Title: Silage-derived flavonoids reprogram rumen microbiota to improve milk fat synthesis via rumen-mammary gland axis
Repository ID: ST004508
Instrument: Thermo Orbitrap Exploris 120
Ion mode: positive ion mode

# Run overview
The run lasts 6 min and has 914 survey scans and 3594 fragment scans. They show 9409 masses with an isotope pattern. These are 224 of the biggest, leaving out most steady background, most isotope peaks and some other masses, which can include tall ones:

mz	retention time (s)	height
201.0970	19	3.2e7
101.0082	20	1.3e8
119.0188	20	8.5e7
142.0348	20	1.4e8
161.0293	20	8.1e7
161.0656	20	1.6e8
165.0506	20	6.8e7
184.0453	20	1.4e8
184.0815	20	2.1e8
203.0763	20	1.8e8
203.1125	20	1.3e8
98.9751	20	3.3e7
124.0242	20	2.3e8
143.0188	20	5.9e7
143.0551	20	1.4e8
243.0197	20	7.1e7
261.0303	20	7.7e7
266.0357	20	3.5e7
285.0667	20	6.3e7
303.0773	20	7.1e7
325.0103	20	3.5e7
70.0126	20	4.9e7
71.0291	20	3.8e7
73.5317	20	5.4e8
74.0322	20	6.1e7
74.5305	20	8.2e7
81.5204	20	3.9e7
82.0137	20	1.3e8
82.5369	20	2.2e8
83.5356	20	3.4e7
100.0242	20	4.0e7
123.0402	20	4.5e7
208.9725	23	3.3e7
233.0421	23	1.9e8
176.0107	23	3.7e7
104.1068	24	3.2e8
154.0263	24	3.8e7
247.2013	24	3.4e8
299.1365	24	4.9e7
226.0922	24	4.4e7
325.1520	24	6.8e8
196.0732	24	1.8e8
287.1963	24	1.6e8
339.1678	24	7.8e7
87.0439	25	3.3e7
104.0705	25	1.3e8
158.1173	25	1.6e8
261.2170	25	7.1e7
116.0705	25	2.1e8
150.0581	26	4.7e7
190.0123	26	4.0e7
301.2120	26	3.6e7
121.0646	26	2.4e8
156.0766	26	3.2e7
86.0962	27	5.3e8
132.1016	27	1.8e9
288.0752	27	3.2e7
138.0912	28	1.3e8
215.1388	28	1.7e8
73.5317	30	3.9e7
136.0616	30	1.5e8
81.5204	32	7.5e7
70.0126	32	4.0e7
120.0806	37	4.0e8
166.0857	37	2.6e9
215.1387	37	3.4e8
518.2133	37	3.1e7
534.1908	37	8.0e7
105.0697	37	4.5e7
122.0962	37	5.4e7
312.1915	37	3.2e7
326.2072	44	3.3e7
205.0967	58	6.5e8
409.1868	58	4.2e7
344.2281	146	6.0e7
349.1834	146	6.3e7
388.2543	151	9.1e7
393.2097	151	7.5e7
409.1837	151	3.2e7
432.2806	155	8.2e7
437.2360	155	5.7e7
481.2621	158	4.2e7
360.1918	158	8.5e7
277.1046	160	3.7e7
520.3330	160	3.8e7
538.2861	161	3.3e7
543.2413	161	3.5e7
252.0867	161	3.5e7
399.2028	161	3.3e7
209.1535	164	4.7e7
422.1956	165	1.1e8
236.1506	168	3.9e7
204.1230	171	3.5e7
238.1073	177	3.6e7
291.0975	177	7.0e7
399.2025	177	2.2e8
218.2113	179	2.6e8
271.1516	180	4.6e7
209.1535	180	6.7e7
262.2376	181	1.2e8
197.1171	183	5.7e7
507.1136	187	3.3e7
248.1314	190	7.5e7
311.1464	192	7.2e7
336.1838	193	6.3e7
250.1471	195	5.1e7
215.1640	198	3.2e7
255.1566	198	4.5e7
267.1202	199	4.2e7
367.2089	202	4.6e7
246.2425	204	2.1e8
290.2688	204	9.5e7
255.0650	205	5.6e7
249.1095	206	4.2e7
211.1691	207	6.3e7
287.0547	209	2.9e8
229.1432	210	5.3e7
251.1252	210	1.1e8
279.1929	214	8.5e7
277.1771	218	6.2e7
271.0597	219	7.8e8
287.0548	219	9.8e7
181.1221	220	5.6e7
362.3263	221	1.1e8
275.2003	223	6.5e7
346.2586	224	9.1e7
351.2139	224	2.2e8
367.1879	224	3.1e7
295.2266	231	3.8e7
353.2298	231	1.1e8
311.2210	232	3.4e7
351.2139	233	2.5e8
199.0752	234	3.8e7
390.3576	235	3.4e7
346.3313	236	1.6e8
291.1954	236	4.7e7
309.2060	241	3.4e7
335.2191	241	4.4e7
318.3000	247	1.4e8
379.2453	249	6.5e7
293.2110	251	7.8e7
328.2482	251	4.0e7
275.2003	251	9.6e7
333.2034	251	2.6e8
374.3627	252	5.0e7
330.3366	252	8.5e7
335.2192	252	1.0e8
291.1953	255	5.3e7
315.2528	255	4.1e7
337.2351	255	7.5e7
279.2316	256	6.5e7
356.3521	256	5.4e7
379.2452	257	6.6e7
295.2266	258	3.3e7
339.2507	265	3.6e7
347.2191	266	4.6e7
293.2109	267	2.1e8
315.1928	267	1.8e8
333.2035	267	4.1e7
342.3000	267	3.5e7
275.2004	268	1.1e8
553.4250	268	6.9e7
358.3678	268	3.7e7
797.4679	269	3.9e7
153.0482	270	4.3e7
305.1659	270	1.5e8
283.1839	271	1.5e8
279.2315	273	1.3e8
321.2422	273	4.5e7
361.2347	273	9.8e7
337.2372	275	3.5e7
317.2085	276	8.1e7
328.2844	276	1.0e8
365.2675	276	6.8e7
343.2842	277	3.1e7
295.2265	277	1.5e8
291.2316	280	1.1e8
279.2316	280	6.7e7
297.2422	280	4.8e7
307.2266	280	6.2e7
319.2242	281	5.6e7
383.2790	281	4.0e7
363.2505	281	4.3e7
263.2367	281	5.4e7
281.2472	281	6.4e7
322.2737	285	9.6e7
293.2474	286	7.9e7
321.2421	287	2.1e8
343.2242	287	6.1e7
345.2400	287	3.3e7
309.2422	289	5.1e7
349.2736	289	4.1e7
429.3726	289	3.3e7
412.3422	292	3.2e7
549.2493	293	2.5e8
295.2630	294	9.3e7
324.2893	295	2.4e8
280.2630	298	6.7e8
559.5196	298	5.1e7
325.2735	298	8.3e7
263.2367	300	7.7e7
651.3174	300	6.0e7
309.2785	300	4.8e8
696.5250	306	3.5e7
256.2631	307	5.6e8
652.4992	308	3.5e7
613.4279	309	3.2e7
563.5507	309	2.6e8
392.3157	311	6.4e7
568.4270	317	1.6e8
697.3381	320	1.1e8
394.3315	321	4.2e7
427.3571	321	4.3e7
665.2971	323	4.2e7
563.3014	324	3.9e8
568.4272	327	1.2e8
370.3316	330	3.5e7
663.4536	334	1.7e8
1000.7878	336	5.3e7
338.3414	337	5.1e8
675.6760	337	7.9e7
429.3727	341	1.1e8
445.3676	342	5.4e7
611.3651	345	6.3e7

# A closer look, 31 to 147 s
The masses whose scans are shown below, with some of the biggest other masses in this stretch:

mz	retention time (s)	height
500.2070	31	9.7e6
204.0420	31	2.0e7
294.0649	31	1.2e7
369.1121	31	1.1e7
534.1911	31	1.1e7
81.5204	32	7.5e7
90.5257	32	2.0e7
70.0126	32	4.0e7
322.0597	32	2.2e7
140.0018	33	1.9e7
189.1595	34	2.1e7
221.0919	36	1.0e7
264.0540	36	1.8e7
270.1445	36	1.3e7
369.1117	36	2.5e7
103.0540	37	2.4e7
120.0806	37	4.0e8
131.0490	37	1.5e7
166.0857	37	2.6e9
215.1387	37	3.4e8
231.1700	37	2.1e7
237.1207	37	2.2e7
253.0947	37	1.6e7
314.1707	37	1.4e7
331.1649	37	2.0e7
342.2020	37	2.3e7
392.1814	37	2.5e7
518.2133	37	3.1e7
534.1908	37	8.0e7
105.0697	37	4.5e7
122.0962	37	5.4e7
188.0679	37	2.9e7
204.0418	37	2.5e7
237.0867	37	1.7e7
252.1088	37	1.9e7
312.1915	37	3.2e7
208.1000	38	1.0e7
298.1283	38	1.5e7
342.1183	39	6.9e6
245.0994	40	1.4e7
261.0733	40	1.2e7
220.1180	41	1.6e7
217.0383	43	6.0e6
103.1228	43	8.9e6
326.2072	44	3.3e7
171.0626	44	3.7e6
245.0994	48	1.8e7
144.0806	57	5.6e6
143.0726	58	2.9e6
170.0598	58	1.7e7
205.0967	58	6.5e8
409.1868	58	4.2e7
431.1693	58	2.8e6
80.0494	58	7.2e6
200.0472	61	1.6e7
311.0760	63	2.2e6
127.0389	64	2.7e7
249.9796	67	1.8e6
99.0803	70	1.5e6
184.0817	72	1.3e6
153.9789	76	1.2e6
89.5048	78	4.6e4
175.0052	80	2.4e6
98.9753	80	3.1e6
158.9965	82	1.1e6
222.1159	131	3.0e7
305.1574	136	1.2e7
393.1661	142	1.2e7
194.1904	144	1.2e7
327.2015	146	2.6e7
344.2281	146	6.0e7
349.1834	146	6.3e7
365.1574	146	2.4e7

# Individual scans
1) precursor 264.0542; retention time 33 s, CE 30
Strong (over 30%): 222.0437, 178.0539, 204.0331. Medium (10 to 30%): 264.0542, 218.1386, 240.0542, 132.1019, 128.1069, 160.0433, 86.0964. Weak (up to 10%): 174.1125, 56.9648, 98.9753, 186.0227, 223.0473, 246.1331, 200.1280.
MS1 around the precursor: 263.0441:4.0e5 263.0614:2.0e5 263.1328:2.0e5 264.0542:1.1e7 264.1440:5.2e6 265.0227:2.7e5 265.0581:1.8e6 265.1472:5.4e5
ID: Neutral losses: C2H2O to 222.0437, C2H4O2 to 204.0331, C3H2O3 to 178.0539. By mass alone: 128.1069 C7H14NO+, 86.0964 C5H12N+. Ranked ion formulas (unconfirmed): C9H14NO6S+ 0.25. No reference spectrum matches.

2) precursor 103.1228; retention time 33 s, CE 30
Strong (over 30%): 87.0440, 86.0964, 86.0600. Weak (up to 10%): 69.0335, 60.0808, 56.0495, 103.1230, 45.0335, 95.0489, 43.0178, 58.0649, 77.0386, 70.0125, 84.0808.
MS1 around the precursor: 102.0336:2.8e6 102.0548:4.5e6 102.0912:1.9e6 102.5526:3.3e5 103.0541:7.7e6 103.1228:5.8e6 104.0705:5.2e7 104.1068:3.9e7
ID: Likely Cadaverine, NCCCCCN (C5H14N2, [M+H]+). The spectrum may be mixed.

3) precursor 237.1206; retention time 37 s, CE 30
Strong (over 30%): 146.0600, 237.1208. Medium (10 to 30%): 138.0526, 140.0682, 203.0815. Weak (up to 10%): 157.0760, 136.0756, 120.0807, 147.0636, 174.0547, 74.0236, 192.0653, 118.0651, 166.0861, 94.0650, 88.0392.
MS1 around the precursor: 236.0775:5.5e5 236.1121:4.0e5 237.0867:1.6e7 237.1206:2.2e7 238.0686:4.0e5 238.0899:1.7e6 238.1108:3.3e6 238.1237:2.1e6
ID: [M+Na]+ of C10H18N2O3; probably Valylproline, CC(C)C(N)C(=O)N1CCCC1C(=O)O or a near isomer. Another ion of the same compound would help confirm this.
Peaks: 74.0236 = C2H4NO2+; 120.0807 = C8H10N+; 136.0756 = C8H10NO+; 138.0526 = C5H9NNaO2+ loss of C5H9NO; 140.0682 = C5H11NNaO2+ loss of C5H7NO; 146.0600 = C9H8NO+; 237.1208 = precursor

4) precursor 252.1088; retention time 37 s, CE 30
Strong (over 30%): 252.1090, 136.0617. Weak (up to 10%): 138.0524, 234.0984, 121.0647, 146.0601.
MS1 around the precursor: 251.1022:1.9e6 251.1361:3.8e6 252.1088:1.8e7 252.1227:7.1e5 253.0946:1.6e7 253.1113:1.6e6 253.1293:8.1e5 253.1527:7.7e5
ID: [M+H]+ of C10H13N5O3; best candidate, uncertain: Deoxyadenosine, Nc1ncnc2c1ncn2C1CC(O)C(CO)O1.
Peaks: 136.0617 = C5H6N5+; 234.0984 = C10H12N5O2+ loss of H2O; 252.1090 = precursor
Possible structures for C10H13N5O3 [M+H]+ (probability): Deoxyadenosine, Nc1ncnc2c1ncn2C1CC(O)C(CO)O1 (0.54); 5'-deoxyadenosine, CC1OC(n2cnc3c(N)ncnc32)C(O)C1O (0.05); something else (0.41)

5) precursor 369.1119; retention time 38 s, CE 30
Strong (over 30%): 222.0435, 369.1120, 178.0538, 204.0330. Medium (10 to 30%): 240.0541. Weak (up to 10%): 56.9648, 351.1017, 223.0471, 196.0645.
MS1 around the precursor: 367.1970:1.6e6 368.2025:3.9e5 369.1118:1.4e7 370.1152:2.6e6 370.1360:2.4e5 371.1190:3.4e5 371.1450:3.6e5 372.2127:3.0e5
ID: Ranked ion formulas (unconfirmed): C16H21N2O6S+ 0.20. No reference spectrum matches.

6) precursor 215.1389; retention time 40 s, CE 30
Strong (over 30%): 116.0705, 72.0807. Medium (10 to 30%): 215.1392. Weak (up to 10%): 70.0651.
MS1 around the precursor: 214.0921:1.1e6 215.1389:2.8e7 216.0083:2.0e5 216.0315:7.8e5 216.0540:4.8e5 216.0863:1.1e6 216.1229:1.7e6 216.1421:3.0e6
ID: Comes out with scan 3, and together they fit one molecule, C10H18N2O3, as [M+Na]+ there and [M+H]+ here. Valylproline, C10H18N2O3, [M+H]+, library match (level 2). SMILES CC(C)C(N)C(=O)N1CCCC1C(=O)O.
Peaks: 70.0651 = C4H8N+ pyrrolinium (proline/pyrrolidine immonium); 72.0807 = C4H10N+ valine immonium; 116.0705 = C5H10NO2+ (piece *N1CCCC1C(=O)O); 215.1392 = precursor

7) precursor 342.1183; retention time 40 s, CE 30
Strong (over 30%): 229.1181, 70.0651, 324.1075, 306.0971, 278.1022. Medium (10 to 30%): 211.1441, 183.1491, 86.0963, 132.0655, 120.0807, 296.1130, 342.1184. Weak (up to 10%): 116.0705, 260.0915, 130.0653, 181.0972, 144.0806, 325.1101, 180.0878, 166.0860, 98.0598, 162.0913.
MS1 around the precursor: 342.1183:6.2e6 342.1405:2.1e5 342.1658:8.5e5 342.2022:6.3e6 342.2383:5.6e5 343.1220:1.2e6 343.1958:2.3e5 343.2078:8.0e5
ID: C15H20NO8+; most likely C15H19NO8 as [M+H]+. No structure assigned. The spectrum may be mixed.
Peaks: 70.0651 = C4H8N+; 86.0963 = C5H12N+; 98.0598 = C5H8NO+; 116.0705 = C5H10NO2+; 120.0807 = C8H10N+; 130.0653 = C9H8N+; 132.0655 = C5H10NO3+; 144.0806 = C10H10N+; 166.0860 = C9H12NO2+; 260.0915 = C14H14NO4+; 278.1022 = C14H16NO5+ loss of CH2O2 + H2O; 296.1130 = C14H18NO6+ loss of CH2O2; 306.0971 = C15H16NO6+ loss of 2 H2O; 324.1075 = C15H18NO7+ loss of H2O; 342.1184 = precursor
Possible structures for C15H19NO8 [M+H]+ (probability): O=C(O)C(Cc1ccccc1)NC(=O)C1OC(O)C(O)C(O)C1O (in silico) (0.14); something else (0.86)

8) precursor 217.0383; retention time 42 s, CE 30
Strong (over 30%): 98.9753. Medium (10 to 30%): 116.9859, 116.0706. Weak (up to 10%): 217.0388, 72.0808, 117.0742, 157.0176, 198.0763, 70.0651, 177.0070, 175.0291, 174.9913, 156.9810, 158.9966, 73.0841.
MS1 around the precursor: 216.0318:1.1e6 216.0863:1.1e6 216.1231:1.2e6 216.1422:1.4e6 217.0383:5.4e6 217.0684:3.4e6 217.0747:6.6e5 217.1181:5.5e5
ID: Probably not a sample metabolite as such: calcium adduct ion, CaC7H13O5+. The spectrum may be mixed.

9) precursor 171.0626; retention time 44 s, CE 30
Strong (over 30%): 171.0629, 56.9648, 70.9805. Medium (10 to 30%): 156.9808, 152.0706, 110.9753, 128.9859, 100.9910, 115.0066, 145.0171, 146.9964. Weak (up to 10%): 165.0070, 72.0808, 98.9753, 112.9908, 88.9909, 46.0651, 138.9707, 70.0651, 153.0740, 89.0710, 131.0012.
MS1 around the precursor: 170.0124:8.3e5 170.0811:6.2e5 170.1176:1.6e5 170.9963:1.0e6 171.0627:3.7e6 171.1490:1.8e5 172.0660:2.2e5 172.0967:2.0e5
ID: Tentative composition C11H8NO+. What was isolated is the M+1 isotope of that ion.

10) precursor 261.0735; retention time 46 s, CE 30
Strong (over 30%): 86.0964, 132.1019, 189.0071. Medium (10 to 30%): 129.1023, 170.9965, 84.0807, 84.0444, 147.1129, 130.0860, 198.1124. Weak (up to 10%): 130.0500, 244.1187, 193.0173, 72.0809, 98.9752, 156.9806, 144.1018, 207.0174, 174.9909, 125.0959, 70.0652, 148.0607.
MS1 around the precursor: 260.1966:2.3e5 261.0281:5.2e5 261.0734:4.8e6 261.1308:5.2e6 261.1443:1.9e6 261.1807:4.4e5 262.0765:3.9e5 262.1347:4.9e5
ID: By mass alone: 148.0607 C5H10NO4+, 144.1018 C7H14NO2+, 132.1019 C6H14NO2+, 130.0860 C6H12NO2+, 130.0500 C5H8NO3+, 129.1023 C6H13N2O+, 125.0959 C8H13O+, 86.0964 C5H12N+, 84.0807 C5H10N+, 84.0444 C4H6NO+, 72.0809 C4H10N+, 70.0652 C4H8N+. Possible markers: 86.0964 (leucine or isoleucine immonium), 84.0807 (lysine or pipecolate immonium), 84.0444 (glutamate or glutamine fragment). No formula scored well. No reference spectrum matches. The spectrum may be mixed.

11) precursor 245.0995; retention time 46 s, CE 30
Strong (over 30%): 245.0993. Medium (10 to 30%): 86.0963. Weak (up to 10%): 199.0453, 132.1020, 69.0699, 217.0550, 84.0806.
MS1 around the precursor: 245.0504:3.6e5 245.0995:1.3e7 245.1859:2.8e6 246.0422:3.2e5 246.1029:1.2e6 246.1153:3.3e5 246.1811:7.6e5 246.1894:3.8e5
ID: By mass alone: 86.0963 C5H12N+. Possible markers: 86.0963 (leucine or isoleucine immonium). No formula scored well. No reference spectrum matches.

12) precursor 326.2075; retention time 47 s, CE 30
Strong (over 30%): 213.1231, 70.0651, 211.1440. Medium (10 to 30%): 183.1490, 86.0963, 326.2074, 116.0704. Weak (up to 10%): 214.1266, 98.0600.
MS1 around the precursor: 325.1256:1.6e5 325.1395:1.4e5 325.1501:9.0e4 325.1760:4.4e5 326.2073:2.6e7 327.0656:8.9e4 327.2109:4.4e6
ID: [M+H]+ of C16H27N3O4; a weak lead is Ile-Pro-Pro, CCC(C)C(N)C(=O)N1CCCC1C(=O)N1CCCC1C(=O)O or something close to it.
Peaks: 70.0651 = C4H8N+; 86.0963 = C5H12N+; 98.0600 = C5H8NO+; 116.0704 = C5H10NO2+; 183.1490 = C10H19N2O+; 211.1440 = C11H19N2O2+; 213.1231 = C10H17N2O3+; 326.2074 = precursor

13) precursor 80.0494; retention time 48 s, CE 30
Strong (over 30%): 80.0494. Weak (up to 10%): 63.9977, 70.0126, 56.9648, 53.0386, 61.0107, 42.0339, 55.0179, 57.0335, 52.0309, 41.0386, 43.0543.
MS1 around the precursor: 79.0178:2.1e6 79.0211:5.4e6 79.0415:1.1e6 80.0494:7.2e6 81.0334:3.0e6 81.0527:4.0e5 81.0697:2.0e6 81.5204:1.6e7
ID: Tentative composition C5H6N+. The call may need more than this one scan.

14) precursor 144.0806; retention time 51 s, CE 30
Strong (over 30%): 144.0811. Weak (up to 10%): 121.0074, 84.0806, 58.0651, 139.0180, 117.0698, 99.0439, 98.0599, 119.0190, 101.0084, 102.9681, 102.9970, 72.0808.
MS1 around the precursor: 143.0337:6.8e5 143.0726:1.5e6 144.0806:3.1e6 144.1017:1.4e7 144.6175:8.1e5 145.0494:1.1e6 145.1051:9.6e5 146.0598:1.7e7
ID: Tentative composition C10H10N+. The call may need more than this one scan. The spectrum may be mixed.

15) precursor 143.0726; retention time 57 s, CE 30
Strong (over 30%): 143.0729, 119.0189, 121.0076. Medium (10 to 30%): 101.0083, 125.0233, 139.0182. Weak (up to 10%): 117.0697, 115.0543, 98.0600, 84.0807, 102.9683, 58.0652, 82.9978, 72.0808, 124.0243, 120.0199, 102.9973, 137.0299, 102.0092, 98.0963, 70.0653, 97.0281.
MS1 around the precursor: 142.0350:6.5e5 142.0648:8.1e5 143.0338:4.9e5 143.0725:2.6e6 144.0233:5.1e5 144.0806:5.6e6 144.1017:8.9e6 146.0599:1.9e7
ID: By mass alone: 115.0543 C9H7+. No formula scored well. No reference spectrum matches.

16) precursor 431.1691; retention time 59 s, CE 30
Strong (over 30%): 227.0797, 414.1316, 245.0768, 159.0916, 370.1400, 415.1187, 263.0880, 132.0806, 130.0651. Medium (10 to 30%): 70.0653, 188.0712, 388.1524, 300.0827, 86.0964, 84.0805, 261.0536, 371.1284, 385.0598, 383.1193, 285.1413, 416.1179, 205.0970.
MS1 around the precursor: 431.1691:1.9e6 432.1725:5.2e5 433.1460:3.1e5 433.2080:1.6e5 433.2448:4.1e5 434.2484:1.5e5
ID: By mass alone: 159.0916 C10H11N2+, 132.0806 C9H10N+, 130.0651 C9H8N+, 86.0964 C5H12N+, 84.0805 C5H10N+, 70.0653 C4H8N+. Possible markers: 159.0916 (tryptophan immonium), 130.0651 (indole methylene), 86.0964 (leucine or isoleucine immonium). No formula scored well. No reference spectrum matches.

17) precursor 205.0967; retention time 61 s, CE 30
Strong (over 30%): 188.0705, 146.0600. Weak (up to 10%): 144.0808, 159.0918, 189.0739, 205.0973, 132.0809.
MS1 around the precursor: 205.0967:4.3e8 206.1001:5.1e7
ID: Putatively Tryptophan (C11H12N2O2, [M+H]+): NC(Cc1c[nH]c2ccccc12)C(=O)O The spectrum does not separate it from O=C(O)CNCc1c[nH]c2ccccc12.
Peaks: 132.0809 = C9H10N+ loss of C2H3NO2; 144.0808 = C10H10N+ loss of CH3NO2; 146.0600 = C9H8NO+ loss of C2H5NO; 159.0918 = C10H11N2+ loss of CH2O2; 188.0705 = C11H10NO2+ loss of NH3; 205.0973 = precursor

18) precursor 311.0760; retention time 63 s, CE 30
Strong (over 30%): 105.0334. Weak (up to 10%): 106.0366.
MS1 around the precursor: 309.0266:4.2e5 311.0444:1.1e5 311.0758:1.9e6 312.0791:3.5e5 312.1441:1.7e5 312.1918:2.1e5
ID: Ranked ion formulas (unconfirmed): C11H17N2NaO5P+ 0.14. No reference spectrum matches.

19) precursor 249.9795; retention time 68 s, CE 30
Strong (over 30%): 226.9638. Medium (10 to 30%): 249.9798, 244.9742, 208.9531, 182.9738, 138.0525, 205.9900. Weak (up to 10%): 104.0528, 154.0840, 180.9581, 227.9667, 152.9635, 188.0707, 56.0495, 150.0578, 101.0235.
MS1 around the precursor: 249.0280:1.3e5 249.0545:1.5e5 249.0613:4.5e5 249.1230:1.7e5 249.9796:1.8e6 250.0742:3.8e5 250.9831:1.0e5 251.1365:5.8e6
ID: Likely metal adduct ion.

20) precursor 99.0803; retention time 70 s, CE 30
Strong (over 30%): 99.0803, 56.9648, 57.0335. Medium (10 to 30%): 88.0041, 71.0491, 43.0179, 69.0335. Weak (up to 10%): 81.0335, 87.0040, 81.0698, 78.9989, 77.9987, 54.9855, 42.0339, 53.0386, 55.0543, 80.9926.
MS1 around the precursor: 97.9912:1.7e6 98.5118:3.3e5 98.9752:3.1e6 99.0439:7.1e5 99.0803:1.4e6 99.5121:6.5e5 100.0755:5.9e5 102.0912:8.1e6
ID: C6H11O+; most likely C6H10O as [M+H]+. No structure assigned. The spectrum may be mixed.
Peaks: 43.0179 = C2H3O+ loss of C4H8; 57.0335 = C3H5O+ loss of C3H6; 69.0335 = C4H5O+ loss of C2H6; 71.0491 = C4H7O+ loss of C2H4; 81.0698 = C6H9+ loss of H2O; 99.0803 = precursor

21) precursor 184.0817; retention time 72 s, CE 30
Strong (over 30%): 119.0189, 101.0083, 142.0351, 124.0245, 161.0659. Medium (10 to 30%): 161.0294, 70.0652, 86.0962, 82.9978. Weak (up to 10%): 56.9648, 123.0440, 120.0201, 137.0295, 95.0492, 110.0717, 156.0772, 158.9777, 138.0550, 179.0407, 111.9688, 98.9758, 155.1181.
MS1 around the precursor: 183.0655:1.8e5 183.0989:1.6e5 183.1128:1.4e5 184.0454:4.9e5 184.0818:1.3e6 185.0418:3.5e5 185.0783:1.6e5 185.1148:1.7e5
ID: Neutral losses: C3H6 to 142.0351. No formula scored well. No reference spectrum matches.

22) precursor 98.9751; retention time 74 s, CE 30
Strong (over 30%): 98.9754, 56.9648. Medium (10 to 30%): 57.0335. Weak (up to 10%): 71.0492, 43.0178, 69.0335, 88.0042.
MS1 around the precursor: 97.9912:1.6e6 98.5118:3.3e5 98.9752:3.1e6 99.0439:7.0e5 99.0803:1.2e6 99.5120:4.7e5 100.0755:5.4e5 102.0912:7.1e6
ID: Neutral losses: C2H2O to 56.9648. No formula scored well. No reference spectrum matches. The spectrum may be mixed.

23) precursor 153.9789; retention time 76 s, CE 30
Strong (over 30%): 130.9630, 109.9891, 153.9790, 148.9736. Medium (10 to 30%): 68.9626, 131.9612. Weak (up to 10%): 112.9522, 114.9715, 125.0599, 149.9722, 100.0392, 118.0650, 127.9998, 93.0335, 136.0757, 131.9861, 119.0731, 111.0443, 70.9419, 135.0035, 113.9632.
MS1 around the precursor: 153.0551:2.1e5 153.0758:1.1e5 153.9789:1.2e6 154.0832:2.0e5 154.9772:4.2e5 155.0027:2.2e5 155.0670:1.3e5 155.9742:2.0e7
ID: Likely inorganic or metal-containing ion.

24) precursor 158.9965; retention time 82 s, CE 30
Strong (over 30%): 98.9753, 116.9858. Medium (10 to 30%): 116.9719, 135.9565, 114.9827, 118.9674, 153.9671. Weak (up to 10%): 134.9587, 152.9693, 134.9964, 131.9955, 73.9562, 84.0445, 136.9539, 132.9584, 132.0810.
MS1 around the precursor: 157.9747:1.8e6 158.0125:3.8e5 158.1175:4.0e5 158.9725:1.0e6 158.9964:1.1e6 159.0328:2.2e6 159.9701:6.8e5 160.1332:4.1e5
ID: Likely inorganic or metal-containing ion. The spectrum may be mixed.

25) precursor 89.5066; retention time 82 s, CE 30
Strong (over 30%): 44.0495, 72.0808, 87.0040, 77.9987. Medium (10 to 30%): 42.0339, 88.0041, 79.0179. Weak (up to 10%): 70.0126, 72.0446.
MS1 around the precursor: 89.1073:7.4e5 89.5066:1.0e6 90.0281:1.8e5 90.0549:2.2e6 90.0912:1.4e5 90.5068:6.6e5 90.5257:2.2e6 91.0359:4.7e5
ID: No formula scored well. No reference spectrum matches. The spectrum may be mixed.

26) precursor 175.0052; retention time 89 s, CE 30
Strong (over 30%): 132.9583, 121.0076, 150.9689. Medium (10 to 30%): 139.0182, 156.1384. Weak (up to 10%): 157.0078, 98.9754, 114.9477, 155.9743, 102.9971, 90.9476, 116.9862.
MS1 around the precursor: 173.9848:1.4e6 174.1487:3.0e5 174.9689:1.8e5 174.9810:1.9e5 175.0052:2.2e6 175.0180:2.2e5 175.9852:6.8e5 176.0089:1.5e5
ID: Likely inorganic or metal-containing ion.

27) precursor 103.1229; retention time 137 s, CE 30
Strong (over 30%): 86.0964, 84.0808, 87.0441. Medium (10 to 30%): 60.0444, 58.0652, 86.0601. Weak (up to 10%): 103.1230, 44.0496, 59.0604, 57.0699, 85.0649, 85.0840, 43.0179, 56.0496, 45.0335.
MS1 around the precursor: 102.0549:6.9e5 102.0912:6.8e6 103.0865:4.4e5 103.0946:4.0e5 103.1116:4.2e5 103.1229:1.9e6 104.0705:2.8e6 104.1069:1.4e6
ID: Cadaverine, NCCCCCN; C5H14N2, [M+H]+. No standard was run.
Peaks: 44.0496 = C2H6N+ loss of C3H9N; 57.0699 = C4H9+ loss of CH6N2; 58.0652 = C3H8N+ loss of C2H7N; 59.0604 = C2H7N2+ loss of C3H8; 86.0964 = C5H12N+ loss of NH3; 103.1230 = precursor
Possible structures for C5H14N2 [M+H]+ (probability): Cadaverine, NCCCCCN (0.91); something else (0.09)

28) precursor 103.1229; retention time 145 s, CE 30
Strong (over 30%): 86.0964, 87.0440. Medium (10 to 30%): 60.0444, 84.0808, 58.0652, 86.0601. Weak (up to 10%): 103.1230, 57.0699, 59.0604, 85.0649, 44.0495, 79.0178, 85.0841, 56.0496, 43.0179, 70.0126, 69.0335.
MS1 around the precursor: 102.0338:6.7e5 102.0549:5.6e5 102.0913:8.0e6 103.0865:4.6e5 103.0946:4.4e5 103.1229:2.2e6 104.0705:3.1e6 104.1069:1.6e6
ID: Cadaverine, NCCCCCN; C5H14N2, [M+H]+. No standard was run. Class: Organonitrogen compounds.
Peaks: 44.0495 = C2H6N+ loss of C3H9N; 57.0699 = C4H9+ loss of CH6N2; 58.0652 = C3H8N+ loss of C2H7N; 59.0604 = C2H7N2+ loss of C3H8; 86.0964 = C5H12N+ loss of NH3; 103.1230 = precursor
Possible structures for C5H14N2 [M+H]+ (probability): Cadaverine, NCCCCCN (0.91); something else (0.09)

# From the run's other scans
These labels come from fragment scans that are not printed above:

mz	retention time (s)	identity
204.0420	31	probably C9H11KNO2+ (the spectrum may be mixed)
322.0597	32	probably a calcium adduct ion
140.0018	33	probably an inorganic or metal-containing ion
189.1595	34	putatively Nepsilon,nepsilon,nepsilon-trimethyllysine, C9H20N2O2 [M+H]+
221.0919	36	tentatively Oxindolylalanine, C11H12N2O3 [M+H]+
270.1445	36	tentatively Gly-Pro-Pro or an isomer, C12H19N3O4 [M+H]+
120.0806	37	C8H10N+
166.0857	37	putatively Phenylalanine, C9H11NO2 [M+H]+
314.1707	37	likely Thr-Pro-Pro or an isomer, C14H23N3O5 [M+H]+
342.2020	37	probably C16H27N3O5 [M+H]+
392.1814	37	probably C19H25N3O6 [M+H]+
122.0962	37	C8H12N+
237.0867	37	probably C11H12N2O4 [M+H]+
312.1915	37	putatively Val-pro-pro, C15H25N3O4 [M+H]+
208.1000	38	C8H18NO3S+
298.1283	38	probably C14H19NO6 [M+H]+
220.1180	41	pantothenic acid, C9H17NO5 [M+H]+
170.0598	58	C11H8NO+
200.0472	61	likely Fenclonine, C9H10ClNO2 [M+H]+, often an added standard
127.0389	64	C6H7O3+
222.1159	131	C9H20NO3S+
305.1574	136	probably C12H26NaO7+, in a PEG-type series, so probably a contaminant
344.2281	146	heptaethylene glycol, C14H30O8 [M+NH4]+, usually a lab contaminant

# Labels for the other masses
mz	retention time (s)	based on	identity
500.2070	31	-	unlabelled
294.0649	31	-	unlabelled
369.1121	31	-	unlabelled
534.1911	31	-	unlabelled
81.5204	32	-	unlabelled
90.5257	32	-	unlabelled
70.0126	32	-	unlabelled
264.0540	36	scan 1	unlabelled
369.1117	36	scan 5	unlabelled
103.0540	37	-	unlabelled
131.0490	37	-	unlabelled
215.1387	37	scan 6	putatively Valylproline, C10H18N2O3 [M+H]+
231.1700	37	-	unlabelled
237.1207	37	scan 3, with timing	probably [M+Na]+ of the molecule that gives 215.1387 (putatively Valylproline)
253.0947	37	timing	probably [M+K]+ of the molecule that gives 215.1387 (putatively Valylproline)
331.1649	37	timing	probably [2M+H]+ of the molecule that gives 166.0857 (putatively Phenylalanine)
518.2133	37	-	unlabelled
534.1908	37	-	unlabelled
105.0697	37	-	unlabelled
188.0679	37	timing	probably [M+Na]+ of the molecule that gives 166.0857 (putatively Phenylalanine)
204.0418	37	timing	probably [M+K]+ of the molecule that gives 166.0857 (putatively Phenylalanine)
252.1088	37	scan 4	tentatively Deoxyadenosine, C10H13N5O3 [M+H]+
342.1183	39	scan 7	probably C15H19NO8 [M+H]+ (the spectrum may be mixed)
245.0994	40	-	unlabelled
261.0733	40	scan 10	unlabelled
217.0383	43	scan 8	probably a calcium adduct ion
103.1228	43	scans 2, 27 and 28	likely Cadaverine, C5H14N2 [M+H]+ (the spectrum may be mixed)
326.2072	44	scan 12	tentatively Ile-Pro-Pro or an isomer, C16H27N3O4 [M+H]+
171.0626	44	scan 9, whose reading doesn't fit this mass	unlabelled
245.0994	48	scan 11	unlabelled
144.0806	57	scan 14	tentatively C10H10N+ (the spectrum may be mixed)
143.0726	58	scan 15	unlabelled
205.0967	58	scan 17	putatively Tryptophan or an isomer, C11H12N2O2 [M+H]+
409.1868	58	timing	probably [2M+H]+ of the molecule that gives 205.0967 (putatively Tryptophan or an isomer)
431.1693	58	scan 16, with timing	probably [2M+Na]+ of the molecule that gives 205.0967 (putatively Tryptophan or an isomer)
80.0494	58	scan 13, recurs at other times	tentatively C5H6N+ (perhaps background, or a peak's tail)
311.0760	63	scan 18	unlabelled
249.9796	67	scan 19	probably a metal adduct ion
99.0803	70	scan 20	probably C6H10O [M+H]+ (the spectrum may be mixed)
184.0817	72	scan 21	unlabelled
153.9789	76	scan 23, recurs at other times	probably an inorganic or metal-containing ion (perhaps background, or a peak's tail)
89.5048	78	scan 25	unlabelled
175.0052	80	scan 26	probably an inorganic or metal-containing ion
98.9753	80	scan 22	unlabelled
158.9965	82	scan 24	probably an inorganic or metal-containing ion
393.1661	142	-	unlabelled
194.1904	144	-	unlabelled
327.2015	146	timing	probably [M+H]+ of the molecule that gives 344.2281 (heptaethylene glycol), usually a lab contaminant
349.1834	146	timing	probably [M+Na]+ of the molecule that gives 344.2281 (heptaethylene glycol), usually a lab contaminant
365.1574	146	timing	probably [M+K]+ of the molecule that gives 344.2281 (heptaethylene glycol), usually a lab contaminant

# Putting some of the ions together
- At 37 s, 3 masses probably come from one molecule, putatively Valylproline (C10H18N2O3): 215.1387 [M+H]+, 237.1207 [M+Na]+ and 253.0947 [M+K]+.
- At 37 s, 4 masses probably come from one molecule, putatively Phenylalanine (C9H11NO2): 166.0857 [M+H]+, 188.0679 [M+Na]+, 204.0418 [M+K]+ and 331.1649 [2M+H]+.
- At 58 s, 3 masses probably come from one molecule, putatively Tryptophan or an isomer (C11H12N2O2): 205.0967 [M+H]+, 409.1868 [2M+H]+ and 431.1693 [2M+Na]+.
- At 146 s, 4 masses probably come from one molecule, heptaethylene glycol (C14H30O8), usually a lab contaminant: 344.2281 [M+NH4]+, 327.2015 [M+H]+, 349.1834 [M+Na]+ and 365.1574 [M+K]+.